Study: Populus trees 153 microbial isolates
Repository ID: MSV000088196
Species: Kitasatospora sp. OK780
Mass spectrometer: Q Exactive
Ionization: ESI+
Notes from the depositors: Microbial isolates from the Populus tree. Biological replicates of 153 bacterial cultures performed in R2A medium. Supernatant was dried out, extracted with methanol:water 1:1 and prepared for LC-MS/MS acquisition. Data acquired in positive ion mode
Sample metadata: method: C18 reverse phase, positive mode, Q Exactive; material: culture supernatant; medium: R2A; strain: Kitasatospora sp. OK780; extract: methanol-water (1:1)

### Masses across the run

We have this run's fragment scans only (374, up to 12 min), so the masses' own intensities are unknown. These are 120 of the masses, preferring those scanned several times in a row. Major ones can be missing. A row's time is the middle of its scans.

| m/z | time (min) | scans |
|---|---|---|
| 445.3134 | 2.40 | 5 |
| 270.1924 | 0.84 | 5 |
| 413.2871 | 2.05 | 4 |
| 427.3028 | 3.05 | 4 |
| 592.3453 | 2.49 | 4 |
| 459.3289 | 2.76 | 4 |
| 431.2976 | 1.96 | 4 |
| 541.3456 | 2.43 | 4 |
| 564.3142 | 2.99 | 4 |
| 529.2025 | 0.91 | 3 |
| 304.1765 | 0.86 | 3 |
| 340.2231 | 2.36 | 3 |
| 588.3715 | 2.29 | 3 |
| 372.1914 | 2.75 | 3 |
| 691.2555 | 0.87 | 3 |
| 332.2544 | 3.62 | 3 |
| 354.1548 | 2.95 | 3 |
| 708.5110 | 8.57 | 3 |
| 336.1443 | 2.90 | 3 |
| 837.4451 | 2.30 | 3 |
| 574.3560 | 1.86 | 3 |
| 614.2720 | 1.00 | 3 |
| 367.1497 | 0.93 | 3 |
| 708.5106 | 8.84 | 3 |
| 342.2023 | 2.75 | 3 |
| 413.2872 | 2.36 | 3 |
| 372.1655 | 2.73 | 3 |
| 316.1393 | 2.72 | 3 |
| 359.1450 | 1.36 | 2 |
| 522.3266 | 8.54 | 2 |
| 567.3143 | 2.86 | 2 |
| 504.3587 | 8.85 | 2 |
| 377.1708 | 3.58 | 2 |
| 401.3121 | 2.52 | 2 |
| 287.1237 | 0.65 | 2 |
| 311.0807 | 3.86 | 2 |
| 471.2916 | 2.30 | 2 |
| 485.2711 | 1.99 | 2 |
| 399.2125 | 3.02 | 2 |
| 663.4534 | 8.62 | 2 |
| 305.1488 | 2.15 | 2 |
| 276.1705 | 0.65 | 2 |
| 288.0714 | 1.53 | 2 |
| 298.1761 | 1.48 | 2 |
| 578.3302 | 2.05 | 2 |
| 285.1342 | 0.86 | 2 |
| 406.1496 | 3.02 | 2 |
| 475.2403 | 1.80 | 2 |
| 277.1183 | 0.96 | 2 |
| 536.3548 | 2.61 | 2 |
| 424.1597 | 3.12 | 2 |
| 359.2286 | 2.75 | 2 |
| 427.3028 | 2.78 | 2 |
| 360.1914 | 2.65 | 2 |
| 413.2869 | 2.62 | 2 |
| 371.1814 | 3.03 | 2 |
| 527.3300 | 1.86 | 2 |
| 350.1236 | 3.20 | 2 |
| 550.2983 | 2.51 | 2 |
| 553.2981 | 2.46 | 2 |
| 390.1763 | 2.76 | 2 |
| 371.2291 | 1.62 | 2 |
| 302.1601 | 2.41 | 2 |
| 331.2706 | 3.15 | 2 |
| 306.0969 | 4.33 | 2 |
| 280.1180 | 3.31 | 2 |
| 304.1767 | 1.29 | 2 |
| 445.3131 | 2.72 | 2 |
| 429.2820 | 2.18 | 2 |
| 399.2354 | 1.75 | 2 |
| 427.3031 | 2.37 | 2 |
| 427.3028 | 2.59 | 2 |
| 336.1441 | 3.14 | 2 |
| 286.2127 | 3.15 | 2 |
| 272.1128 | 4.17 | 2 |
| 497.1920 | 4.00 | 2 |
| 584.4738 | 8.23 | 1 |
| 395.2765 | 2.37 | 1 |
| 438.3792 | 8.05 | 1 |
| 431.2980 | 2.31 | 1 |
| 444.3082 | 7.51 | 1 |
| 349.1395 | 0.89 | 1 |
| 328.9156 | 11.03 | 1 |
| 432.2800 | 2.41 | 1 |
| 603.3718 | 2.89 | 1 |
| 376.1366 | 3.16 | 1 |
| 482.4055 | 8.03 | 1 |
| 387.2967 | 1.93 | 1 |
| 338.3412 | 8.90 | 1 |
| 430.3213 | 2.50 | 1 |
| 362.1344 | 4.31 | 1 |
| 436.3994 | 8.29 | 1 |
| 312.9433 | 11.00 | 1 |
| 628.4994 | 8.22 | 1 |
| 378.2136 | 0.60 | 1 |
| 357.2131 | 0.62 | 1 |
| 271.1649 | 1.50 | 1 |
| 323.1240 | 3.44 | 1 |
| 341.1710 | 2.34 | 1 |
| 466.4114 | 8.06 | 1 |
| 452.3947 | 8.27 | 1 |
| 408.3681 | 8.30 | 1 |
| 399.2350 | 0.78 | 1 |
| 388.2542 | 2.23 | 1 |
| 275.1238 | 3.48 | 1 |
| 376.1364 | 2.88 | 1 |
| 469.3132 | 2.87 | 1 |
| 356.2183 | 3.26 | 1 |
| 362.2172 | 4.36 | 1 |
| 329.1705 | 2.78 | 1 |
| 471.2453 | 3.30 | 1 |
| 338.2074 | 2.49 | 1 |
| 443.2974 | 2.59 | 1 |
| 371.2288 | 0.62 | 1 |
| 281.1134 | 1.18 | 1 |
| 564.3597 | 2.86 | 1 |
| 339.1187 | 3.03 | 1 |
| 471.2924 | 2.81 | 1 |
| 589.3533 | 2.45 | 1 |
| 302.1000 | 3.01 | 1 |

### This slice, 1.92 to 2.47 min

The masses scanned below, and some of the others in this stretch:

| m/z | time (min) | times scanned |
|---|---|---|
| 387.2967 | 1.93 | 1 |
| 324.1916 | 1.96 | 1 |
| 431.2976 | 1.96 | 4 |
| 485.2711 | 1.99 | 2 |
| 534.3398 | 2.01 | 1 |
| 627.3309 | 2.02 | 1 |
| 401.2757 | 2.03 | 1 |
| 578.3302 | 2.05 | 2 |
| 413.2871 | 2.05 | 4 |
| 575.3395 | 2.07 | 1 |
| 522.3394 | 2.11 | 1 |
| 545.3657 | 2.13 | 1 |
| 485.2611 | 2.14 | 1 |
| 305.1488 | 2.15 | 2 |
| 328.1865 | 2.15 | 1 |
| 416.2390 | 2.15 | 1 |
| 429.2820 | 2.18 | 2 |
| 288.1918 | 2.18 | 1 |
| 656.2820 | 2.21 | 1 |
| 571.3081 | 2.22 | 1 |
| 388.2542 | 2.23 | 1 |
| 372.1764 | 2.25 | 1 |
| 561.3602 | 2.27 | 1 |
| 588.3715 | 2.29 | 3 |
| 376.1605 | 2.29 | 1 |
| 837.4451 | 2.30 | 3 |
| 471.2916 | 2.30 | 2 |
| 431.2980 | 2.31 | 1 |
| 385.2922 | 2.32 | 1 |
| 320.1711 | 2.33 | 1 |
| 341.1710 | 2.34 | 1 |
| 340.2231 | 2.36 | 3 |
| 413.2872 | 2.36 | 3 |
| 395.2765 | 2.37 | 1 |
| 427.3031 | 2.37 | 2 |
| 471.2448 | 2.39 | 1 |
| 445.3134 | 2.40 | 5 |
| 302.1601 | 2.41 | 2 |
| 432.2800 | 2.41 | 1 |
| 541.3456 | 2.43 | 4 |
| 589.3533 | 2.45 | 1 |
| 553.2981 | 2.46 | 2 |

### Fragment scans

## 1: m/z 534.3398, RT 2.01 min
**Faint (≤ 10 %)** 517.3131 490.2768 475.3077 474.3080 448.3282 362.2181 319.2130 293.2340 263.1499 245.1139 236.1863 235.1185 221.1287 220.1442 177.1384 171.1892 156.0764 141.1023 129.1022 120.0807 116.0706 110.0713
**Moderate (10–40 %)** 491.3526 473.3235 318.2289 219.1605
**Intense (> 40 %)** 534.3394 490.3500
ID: Mass differences fit CO2 to 490.3500. Fragments with one fitting formula: 129.1022 C6H13N2O+, 116.0706 C5H10NO2+. Ranked ion formulas (unconfirmed): C25H48N3O9+, score 0.11.

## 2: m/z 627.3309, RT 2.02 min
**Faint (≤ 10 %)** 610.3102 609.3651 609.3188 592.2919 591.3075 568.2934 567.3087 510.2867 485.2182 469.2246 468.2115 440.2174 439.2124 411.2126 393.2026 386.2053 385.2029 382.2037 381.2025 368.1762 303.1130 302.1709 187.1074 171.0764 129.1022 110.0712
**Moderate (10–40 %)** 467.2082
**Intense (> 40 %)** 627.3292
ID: Fragments with one fitting formula: 171.0764 C7H11N2O3+, 129.1022 C6H13N2O+, 110.0712 C5H8N3+.

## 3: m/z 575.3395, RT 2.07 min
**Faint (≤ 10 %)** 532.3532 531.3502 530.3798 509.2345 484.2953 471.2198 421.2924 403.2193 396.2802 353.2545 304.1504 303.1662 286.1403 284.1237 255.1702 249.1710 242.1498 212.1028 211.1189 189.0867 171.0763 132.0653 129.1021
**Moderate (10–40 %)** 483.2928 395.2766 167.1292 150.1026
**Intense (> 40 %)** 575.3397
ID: Mass differences fit CO2 to 531.3502, C6H12O6 to 395.2766. Ranked ion formulas (unconfirmed): C25H47N6O9+, score 0.57. Top candidate: [M+H]+ of C25H46N6O9. If C25H47N6O9+: assigned product ions: 531.3502 C24H47N6O7+, 483.2928 C22H39N6O6+, 403.2193 C17H31N4O7+, 304.1504 C12H22N3O6+, 303.1662 C12H23N4O5+, 286.1403 C12H20N3O5+, 284.1237 C12H18N3O5+, 255.1702 C13H23N2O3+, 249.1710 C13H21N4O+, 242.1498 C11H20N3O3+, 212.1028 C9H14N3O3+, 211.1189 C9H15N4O2+, 189.0867 C7H13N2O4+, 171.0763 C7H11N2O3+, 167.1292 C8H15N4+, 150.1026 C8H12N3+, 132.0653 C5H10NO3+, 129.1021 C6H13N2O+.

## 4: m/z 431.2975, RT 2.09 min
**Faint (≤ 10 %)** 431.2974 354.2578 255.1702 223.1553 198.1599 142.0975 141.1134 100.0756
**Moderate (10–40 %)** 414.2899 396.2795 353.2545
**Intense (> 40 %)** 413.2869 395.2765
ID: Mass differences fit H2O to 413.2869, 2 H2O to 395.2765.

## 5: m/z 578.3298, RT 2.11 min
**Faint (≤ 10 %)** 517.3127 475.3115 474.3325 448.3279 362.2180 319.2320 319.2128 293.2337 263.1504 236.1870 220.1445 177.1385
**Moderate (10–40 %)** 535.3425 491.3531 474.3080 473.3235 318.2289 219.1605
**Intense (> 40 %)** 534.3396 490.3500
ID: Best ion formula, uncertain: C27H44N7O7+. This ion alone may not settle the call.
Assigned peaks: m/z 534.3396 C26H44N7O5+; m/z 490.3500 C25H44N7O3+; m/z 474.3080 C25H40N5O4+; m/z 473.3235 C25H41N6O3+; m/z 448.3279 C24H42N5O3+; m/z 263.1504 C13H19N4O2+; m/z 220.1445 C12H18N3O+; m/z 219.1605 C12H19N4+; m/z 177.1385 C11H17N2+

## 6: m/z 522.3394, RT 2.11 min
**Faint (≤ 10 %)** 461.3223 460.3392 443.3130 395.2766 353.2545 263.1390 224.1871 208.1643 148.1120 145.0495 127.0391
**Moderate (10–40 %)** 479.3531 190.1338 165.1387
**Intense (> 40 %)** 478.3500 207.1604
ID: Mass differences fit CO2 to 478.3500. Fragments with one fitting formula: 165.1387 C10H17N2+.

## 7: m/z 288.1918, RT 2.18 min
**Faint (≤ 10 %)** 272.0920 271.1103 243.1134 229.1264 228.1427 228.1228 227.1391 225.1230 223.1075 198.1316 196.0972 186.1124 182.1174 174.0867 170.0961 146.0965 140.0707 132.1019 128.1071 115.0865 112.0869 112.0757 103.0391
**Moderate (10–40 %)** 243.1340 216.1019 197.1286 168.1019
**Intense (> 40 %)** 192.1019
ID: Best ion formula, uncertain: C13H26N3O4+. This scan alone may not settle the call.
Possible structures for C13H25N3O4 [M+H]+ (probability): Val-Gly-Ile, CCC(C)C(NC(=O)CNC(=O)C(N)C(C)C)C(=O)O: 10%; Val-Gly-Leu, CC(C)CC(NC(=O)CNC(=O)C(N)C(C)C)C(=O)O: 3%; none of these: 87%
Assigned peaks: m/z 243.1340 C11H19N2O4+; m/z 197.1286 C10H17N2O2+; m/z 192.1019 C11H14NO2+; m/z 174.0867 C6H12N3O3+; m/z 168.1019 C9H14NO2+; m/z 146.0965 C10H12N+; m/z 140.0707 C7H10NO2+; m/z 132.1019 C6H14NO2+; m/z 128.1071 C7H14NO+; m/z 112.0757 C6H10NO+

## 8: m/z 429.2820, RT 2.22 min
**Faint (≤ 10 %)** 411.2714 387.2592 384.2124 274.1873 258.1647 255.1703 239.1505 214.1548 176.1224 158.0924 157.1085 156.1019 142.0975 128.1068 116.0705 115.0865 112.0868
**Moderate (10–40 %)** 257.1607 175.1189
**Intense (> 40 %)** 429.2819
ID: Ion C19H37N6O5+, likely [M+H]+ of C19H36N6O5; structure open.
Assigned peaks: m/z 429.2819 C19H37N6O5+ (precursor); m/z 411.2714 C19H35N6O4+; m/z 274.1873 C11H24N5O3+; m/z 257.1607 C11H21N4O3+; m/z 255.1703 C13H23N2O3+; m/z 175.1189 C6H15N4O2+; m/z 158.0924 C6H12N3O2+; m/z 142.0975 C6H12N3O+; m/z 116.0705 C5H10NO2+; m/z 115.0865 C5H11N2O+; m/z 112.0868 C5H10N3+

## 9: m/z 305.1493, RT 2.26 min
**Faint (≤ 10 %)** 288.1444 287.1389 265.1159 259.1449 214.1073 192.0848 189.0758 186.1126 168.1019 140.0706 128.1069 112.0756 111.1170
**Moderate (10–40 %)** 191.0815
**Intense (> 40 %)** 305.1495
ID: Best ion formula, uncertain: C16H21N2O4+.
Assigned peaks: m/z 305.1495 C16H21N2O4+ (precursor); m/z 287.1389 C16H19N2O3+; m/z 259.1449 C15H19N2O2+; m/z 214.1073 C10H16NO4+; m/z 191.0815 C10H11N2O2+; m/z 186.1126 C9H16NO3+; m/z 168.1019 C9H14NO2+; m/z 140.0706 C7H10NO2+; m/z 128.1069 C7H14NO+; m/z 112.0756 C6H10NO+; m/z 111.1170 C8H15+

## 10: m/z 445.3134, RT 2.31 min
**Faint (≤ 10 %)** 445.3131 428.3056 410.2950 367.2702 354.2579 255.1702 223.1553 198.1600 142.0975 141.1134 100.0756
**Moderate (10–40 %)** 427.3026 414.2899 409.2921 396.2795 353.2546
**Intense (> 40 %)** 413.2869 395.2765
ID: Composition C20H41N6O5+; not identified further. This ion alone may not settle the call.
Assigned peaks: m/z 445.3131 C20H41N6O5+ (precursor); m/z 427.3026 C20H39N6O4+; m/z 413.2869 C19H37N6O4+; m/z 409.2921 C20H37N6O3+; m/z 395.2765 C19H35N6O3+; m/z 367.2702 C19H35N4O3+; m/z 353.2546 C18H33N4O3+; m/z 255.1702 C13H23N2O3+; m/z 198.1600 C10H20N3O+; m/z 142.0975 C6H12N3O+; m/z 141.1134 C6H13N4+

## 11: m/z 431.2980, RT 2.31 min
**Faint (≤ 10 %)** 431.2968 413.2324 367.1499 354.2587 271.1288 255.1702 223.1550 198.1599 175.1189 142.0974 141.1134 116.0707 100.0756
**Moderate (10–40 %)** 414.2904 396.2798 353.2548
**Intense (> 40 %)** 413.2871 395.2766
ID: Composition C19H39N6O5+; not identified further. This ion alone may not settle the call.
Assigned peaks: m/z 431.2968 C19H39N6O5+ (precursor); m/z 413.2871 C19H37N6O4+; m/z 395.2766 C19H35N6O3+; m/z 353.2548 C18H33N4O3+; m/z 255.1702 C13H23N2O3+; m/z 198.1599 C10H20N3O+; m/z 141.1134 C6H13N4+

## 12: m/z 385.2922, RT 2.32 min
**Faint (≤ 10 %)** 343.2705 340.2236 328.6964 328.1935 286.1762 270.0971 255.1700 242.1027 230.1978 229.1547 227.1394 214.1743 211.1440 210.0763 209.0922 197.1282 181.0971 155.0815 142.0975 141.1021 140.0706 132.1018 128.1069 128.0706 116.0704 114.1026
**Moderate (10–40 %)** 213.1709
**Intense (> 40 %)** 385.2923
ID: Fragments with one fitting formula: 155.0815 C7H11N2O2+, 142.0975 C6H12N3O+, 141.1021 C7H13N2O+, 140.0706 C7H10NO2+, 132.1018 C6H14NO2+, 128.1069 C7H14NO+, 128.0706 C6H10NO2+, 116.0704 C5H10NO2+, 114.1026 C5H12N3+. Ranked ion formulas (unconfirmed): C18H37N6O3+, score 0.11.

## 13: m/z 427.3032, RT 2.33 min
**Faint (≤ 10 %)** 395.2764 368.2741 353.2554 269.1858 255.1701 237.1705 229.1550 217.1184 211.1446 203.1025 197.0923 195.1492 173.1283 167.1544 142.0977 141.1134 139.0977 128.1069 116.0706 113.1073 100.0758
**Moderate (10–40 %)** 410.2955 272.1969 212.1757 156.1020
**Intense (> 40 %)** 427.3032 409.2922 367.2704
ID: Composition C20H39N6O4+; not identified further. Class: Carboxylic acids and derivatives.
Assigned peaks: m/z 427.3032 C20H39N6O4+ (precursor); m/z 409.2922 C20H37N6O3+; m/z 395.2764 C19H35N6O3+; m/z 367.2704 C19H35N4O3+; m/z 272.1969 C13H26N3O3+; m/z 269.1858 C14H25N2O3+; m/z 237.1705 C12H21N4O+; m/z 212.1757 C11H22N3O+; m/z 203.1025 C8H15N2O4+; m/z 173.1283 C8H17N2O2+; m/z 156.1020 C8H14NO2+; m/z 142.0977 C6H12N3O+; m/z 141.1134 C6H13N4+; m/z 139.0977 C6H11N4+; m/z 116.0706 C5H10NO2+; m/z 113.1073 C6H13N2+

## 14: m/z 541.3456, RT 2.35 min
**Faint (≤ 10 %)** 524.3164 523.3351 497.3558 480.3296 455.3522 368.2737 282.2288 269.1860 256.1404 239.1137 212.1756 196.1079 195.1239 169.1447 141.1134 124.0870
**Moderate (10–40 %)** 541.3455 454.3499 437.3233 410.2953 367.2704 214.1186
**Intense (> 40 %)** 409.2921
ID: C24H45N8O6+ fits the precursor's mass; [M+H]+ of C24H44N8O6. Structure not assigned.
Assigned peaks: m/z 541.3455 C24H45N8O6+ (precursor); m/z 523.3351 C24H43N8O5+; m/z 497.3558 C23H45N8O4+; m/z 480.3296 C23H42N7O4+; m/z 454.3499 C22H44N7O3+; m/z 437.3233 C22H41N6O3+; m/z 409.2921 C20H37N6O3+; m/z 367.2704 C19H35N4O3+; m/z 256.1404 C10H18N5O3+; m/z 214.1186 C9H16N3O3+

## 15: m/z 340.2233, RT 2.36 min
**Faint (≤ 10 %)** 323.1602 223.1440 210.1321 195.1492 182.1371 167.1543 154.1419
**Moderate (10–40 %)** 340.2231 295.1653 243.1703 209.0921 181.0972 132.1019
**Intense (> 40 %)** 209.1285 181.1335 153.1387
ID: Ion C17H30N3O4+, likely [M+H]+ of C17H29N3O4; structure open.
Assigned peaks: m/z 340.2231 C17H30N3O4+ (precursor); m/z 295.1653 C15H23N2O4+; m/z 243.1703 C12H23N2O3+; m/z 209.1285 C11H17N2O2+; m/z 209.0921 C10H13N2O3+; m/z 181.1335 C10H17N2O+; m/z 181.0972 C9H13N2O2+; m/z 153.1387 C9H17N2+; m/z 132.1019 C6H14NO2+

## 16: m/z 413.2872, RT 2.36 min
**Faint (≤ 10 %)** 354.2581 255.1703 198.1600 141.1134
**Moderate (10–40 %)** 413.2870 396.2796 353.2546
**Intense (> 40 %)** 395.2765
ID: C19H36N6O4, seen as [M+H]+. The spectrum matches Leupeptin analogue LVR (or VLR), CC(=O)NC(CC(C)C)C(=O)NC(C(=O)NC(C=O)CCCN=C(N)N)C(C)C (MSI level 2). No standard was run, so an isomer is possible.
Assigned peaks: m/z 413.2870 C19H37N6O4+ (precursor); m/z 395.2765 C19H35N6O3+; m/z 353.2546 C18H33N4O3+; m/z 255.1703 C13H23N2O3+; m/z 198.1600 C10H20N3O+

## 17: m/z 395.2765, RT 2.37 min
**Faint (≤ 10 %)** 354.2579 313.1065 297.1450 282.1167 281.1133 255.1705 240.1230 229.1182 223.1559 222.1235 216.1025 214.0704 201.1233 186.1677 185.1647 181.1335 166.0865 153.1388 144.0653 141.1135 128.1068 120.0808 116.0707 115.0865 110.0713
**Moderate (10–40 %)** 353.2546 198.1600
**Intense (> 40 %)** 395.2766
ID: Elutes with scan 16, and together they fit one molecule, C19H36N6O4, as [M+H]+ there and [M+H-H2O]+ here. That would make the ion C19H35N6O3+.
Assigned peaks: m/z 395.2766 C19H35N6O3+ (precursor); m/z 353.2546 C18H33N4O3+; m/z 255.1705 C13H23N2O3+; m/z 223.1559 C11H19N4O+; m/z 222.1235 C11H16N3O2+; m/z 216.1025 C13H14NO2+; m/z 201.1233 C9H17N2O3+; m/z 198.1600 C10H20N3O+; m/z 185.1647 C10H21N2O+; m/z 181.1335 C10H17N2O+; m/z 166.0865 C9H12NO2+; m/z 153.1388 C9H17N2+; m/z 144.0653 C6H10NO3+; m/z 141.1135 C6H13N4+; m/z 128.1068 C7H14NO+; m/z 120.0808 C8H10N+; m/z 116.0707 C5H10NO2+; m/z 115.0865 C5H11N2O+; m/z 110.0713 C5H8N3+

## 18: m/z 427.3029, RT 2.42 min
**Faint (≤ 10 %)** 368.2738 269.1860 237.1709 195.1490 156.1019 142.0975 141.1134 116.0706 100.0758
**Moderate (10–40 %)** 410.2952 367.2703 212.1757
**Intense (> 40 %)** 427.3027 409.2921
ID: [M+H]+ of C20H38N6O4. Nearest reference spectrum leupeptin, CC(=O)NC(CC(C)C)C(=O)NC(CC(C)C)C(=O)NC(C=O)CCCN=C(N)N; the fit is partial, so an isomer is as likely.
Assigned peaks: m/z 427.3027 C20H39N6O4+ (precursor); m/z 409.2921 C20H37N6O3+; m/z 367.2703 C19H35N4O3+; m/z 269.1860 C14H25N2O3+; m/z 237.1709 C12H21N4O+; m/z 212.1757 C11H22N3O+; m/z 142.0975 C6H12N3O+; m/z 141.1134 C6H13N4+

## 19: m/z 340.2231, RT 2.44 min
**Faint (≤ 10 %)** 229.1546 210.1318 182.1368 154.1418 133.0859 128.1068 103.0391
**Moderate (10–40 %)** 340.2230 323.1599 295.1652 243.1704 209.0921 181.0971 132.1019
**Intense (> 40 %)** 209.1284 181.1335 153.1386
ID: Ion C17H30N3O4+, likely [M+H]+ of C17H29N3O4; structure open.
Assigned peaks: m/z 340.2230 C17H30N3O4+ (precursor); m/z 295.1652 C15H23N2O4+; m/z 243.1704 C12H23N2O3+; m/z 209.1284 C11H17N2O2+; m/z 209.0921 C10H13N2O3+; m/z 181.1335 C10H17N2O+; m/z 181.0971 C9H13N2O2+; m/z 153.1386 C9H17N2+; m/z 132.1019 C6H14NO2+

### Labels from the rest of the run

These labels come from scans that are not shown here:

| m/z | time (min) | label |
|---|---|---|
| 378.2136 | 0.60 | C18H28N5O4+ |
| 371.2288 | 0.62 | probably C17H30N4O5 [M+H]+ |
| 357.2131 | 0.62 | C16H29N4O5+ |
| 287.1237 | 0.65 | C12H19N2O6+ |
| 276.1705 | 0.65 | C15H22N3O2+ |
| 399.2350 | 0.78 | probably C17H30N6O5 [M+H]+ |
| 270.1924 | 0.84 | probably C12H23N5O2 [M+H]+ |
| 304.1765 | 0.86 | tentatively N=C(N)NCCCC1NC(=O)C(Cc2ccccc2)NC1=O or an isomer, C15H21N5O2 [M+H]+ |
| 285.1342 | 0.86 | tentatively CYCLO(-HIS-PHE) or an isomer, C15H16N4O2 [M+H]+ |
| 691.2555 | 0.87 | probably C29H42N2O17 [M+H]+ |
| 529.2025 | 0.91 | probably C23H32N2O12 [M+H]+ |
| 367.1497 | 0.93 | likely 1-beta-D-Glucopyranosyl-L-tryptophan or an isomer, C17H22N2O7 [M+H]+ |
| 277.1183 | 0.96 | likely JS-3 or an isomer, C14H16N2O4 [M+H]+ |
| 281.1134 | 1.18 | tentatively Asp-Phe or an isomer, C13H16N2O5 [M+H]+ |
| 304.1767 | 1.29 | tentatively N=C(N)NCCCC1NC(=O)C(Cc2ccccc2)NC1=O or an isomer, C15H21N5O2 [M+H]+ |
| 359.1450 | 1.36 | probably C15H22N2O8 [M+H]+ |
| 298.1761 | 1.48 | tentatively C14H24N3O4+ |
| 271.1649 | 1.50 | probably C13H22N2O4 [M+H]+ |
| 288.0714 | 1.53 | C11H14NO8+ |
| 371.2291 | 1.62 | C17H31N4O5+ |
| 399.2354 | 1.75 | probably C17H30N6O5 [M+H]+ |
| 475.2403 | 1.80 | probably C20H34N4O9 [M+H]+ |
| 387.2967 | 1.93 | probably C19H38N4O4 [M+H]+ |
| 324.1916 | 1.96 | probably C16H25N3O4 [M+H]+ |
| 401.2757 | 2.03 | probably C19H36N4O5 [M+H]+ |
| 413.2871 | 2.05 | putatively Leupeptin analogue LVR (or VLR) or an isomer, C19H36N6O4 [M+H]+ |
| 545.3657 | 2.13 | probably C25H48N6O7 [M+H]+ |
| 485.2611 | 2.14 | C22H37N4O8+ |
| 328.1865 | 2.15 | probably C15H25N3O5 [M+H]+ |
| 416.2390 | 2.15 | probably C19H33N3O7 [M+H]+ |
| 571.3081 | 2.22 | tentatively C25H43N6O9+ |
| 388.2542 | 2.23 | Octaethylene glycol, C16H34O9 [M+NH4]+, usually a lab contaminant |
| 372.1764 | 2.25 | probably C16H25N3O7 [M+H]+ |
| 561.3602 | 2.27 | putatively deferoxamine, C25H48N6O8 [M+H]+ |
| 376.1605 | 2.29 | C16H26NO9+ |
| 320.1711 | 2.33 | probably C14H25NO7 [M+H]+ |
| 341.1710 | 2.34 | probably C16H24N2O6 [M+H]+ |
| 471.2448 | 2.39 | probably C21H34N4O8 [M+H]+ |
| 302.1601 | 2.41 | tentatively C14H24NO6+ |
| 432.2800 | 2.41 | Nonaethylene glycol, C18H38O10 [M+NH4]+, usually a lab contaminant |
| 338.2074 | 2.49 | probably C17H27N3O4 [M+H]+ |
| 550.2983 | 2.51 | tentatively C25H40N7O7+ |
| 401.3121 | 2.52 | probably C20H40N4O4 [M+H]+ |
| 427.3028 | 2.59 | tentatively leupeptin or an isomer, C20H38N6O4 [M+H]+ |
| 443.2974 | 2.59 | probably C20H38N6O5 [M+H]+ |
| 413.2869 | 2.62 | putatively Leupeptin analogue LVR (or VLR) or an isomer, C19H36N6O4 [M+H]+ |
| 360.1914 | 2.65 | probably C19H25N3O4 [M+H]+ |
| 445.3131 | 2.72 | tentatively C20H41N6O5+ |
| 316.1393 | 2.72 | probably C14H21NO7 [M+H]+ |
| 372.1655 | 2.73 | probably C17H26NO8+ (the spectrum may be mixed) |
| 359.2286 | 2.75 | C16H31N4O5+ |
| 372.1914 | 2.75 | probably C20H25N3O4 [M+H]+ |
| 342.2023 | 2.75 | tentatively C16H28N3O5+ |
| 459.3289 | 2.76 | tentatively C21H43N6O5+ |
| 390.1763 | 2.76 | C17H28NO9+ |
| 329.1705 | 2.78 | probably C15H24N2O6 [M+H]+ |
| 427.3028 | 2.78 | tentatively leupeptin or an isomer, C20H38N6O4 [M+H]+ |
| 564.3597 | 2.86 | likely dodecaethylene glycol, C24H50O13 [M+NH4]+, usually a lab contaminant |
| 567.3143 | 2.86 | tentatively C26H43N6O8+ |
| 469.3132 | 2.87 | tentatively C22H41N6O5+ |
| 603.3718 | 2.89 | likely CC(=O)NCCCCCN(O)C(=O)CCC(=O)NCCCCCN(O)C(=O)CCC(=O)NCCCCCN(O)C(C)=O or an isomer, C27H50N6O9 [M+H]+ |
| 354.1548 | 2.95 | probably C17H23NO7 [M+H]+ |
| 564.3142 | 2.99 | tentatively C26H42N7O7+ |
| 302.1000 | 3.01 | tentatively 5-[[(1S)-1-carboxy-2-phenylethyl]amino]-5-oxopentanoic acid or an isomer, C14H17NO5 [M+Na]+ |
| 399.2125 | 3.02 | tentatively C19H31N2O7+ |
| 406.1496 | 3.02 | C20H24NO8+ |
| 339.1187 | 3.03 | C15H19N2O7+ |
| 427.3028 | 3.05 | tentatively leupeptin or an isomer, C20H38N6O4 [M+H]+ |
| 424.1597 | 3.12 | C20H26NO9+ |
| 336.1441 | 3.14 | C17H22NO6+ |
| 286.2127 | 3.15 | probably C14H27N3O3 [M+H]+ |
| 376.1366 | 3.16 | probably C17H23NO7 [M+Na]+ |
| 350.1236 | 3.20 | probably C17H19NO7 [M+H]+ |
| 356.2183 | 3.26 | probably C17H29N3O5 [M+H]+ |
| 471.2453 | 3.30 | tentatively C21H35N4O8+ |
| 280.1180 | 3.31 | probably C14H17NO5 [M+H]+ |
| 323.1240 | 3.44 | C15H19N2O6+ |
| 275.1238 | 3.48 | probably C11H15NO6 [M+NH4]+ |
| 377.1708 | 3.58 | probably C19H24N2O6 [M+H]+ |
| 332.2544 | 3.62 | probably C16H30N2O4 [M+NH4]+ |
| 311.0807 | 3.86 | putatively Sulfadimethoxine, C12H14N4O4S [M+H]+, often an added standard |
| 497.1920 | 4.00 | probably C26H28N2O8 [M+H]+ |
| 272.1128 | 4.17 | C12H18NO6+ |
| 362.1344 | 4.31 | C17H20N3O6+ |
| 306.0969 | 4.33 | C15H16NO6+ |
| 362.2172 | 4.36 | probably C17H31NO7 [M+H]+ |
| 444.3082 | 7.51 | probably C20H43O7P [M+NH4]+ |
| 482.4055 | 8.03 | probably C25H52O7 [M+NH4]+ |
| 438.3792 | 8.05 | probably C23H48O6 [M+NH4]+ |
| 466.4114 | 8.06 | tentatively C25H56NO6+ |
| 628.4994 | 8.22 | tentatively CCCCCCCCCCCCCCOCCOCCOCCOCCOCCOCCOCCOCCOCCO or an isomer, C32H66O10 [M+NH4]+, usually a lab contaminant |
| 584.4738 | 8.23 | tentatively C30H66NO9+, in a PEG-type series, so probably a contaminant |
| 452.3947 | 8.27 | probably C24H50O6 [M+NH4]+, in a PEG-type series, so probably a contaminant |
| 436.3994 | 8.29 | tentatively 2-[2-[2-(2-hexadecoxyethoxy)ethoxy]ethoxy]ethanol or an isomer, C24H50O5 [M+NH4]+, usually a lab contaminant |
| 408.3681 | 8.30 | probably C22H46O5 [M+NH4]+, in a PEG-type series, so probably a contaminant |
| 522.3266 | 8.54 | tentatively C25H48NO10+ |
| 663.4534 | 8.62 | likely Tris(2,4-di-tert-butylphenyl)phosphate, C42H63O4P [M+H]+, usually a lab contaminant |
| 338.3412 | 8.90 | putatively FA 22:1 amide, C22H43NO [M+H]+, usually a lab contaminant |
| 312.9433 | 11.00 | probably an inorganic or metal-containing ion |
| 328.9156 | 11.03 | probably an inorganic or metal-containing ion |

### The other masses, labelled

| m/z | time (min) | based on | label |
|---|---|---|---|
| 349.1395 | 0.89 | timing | probably [M+H-H2O]+ of the molecule that gives 367.1497 (likely 1-beta-D-Glucopyranosyl-L-tryptophan or an isomer) |
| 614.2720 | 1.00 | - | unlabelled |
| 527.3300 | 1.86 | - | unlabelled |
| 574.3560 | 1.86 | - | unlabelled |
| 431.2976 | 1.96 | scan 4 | unlabelled |
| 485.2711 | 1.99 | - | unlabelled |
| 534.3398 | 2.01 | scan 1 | unlabelled |
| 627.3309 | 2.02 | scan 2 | unlabelled |
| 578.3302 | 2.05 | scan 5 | tentatively C27H44N7O7+ |
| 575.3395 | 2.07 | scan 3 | unlabelled |
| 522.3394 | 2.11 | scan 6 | unlabelled |
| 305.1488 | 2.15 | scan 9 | tentatively C16H21N2O4+ |
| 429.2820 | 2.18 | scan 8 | probably C19H36N6O5 [M+H]+ |
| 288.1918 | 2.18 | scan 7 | tentatively C13H26N3O4+ |
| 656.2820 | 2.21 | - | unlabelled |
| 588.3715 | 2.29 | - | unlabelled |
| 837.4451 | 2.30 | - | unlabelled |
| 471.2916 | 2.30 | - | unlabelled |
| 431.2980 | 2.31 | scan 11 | probably C19H39N6O5+ |
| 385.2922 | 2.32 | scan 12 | unlabelled |
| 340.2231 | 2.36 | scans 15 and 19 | probably C17H29N3O4 [M+H]+ |
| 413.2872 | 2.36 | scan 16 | putatively Leupeptin analogue LVR (or VLR) or an isomer, C19H36N6O4 [M+H]+ |
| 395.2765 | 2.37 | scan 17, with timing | probably [M+H-H2O]+ of the molecule that gives 413.2872 (putatively Leupeptin analogue LVR (or VLR) or an isomer) |
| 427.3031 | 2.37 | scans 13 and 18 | tentatively leupeptin or an isomer, C20H38N6O4 [M+H]+ |
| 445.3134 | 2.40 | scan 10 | probably C20H41N6O5+ |
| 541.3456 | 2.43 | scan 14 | probably C24H44N8O6 [M+H]+ |
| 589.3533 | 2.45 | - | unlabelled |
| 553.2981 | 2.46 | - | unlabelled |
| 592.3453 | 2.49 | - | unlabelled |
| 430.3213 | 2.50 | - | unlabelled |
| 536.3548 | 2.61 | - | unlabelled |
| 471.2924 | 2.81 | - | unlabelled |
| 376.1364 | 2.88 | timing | probably [M+Na]+ of the molecule that gives 354.1548 (C17H23NO7) |
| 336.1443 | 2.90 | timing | probably [M+H-H2O]+ of the molecule that gives 354.1548 (C17H23NO7) |
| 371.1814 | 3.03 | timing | probably [M+NH4]+ of the molecule that gives 354.1548 (C17H23NO7) |
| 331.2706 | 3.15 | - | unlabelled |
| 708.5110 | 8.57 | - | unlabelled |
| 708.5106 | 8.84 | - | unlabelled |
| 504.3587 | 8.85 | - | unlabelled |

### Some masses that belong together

- At 0.93 min, 2 masses probably come from one molecule, likely 1-beta-D-Glucopyranosyl-L-tryptophan or an isomer (C17H22N2O7): 367.1497 [M+H]+ and 349.1395 [M+H-H2O]+.
- At 2.36 min, 2 masses probably come from one molecule, putatively Leupeptin analogue LVR (or VLR) or an isomer (C19H36N6O4): 413.2872 [M+H]+ and 395.2765 [M+H-H2O]+.
- At 2.95 min, 4 masses probably come from one molecule, C17H23NO7: 354.1548 [M+H]+, 376.1364 [M+Na]+, 371.1814 [M+NH4]+ and 336.1443 [M+H-H2O]+.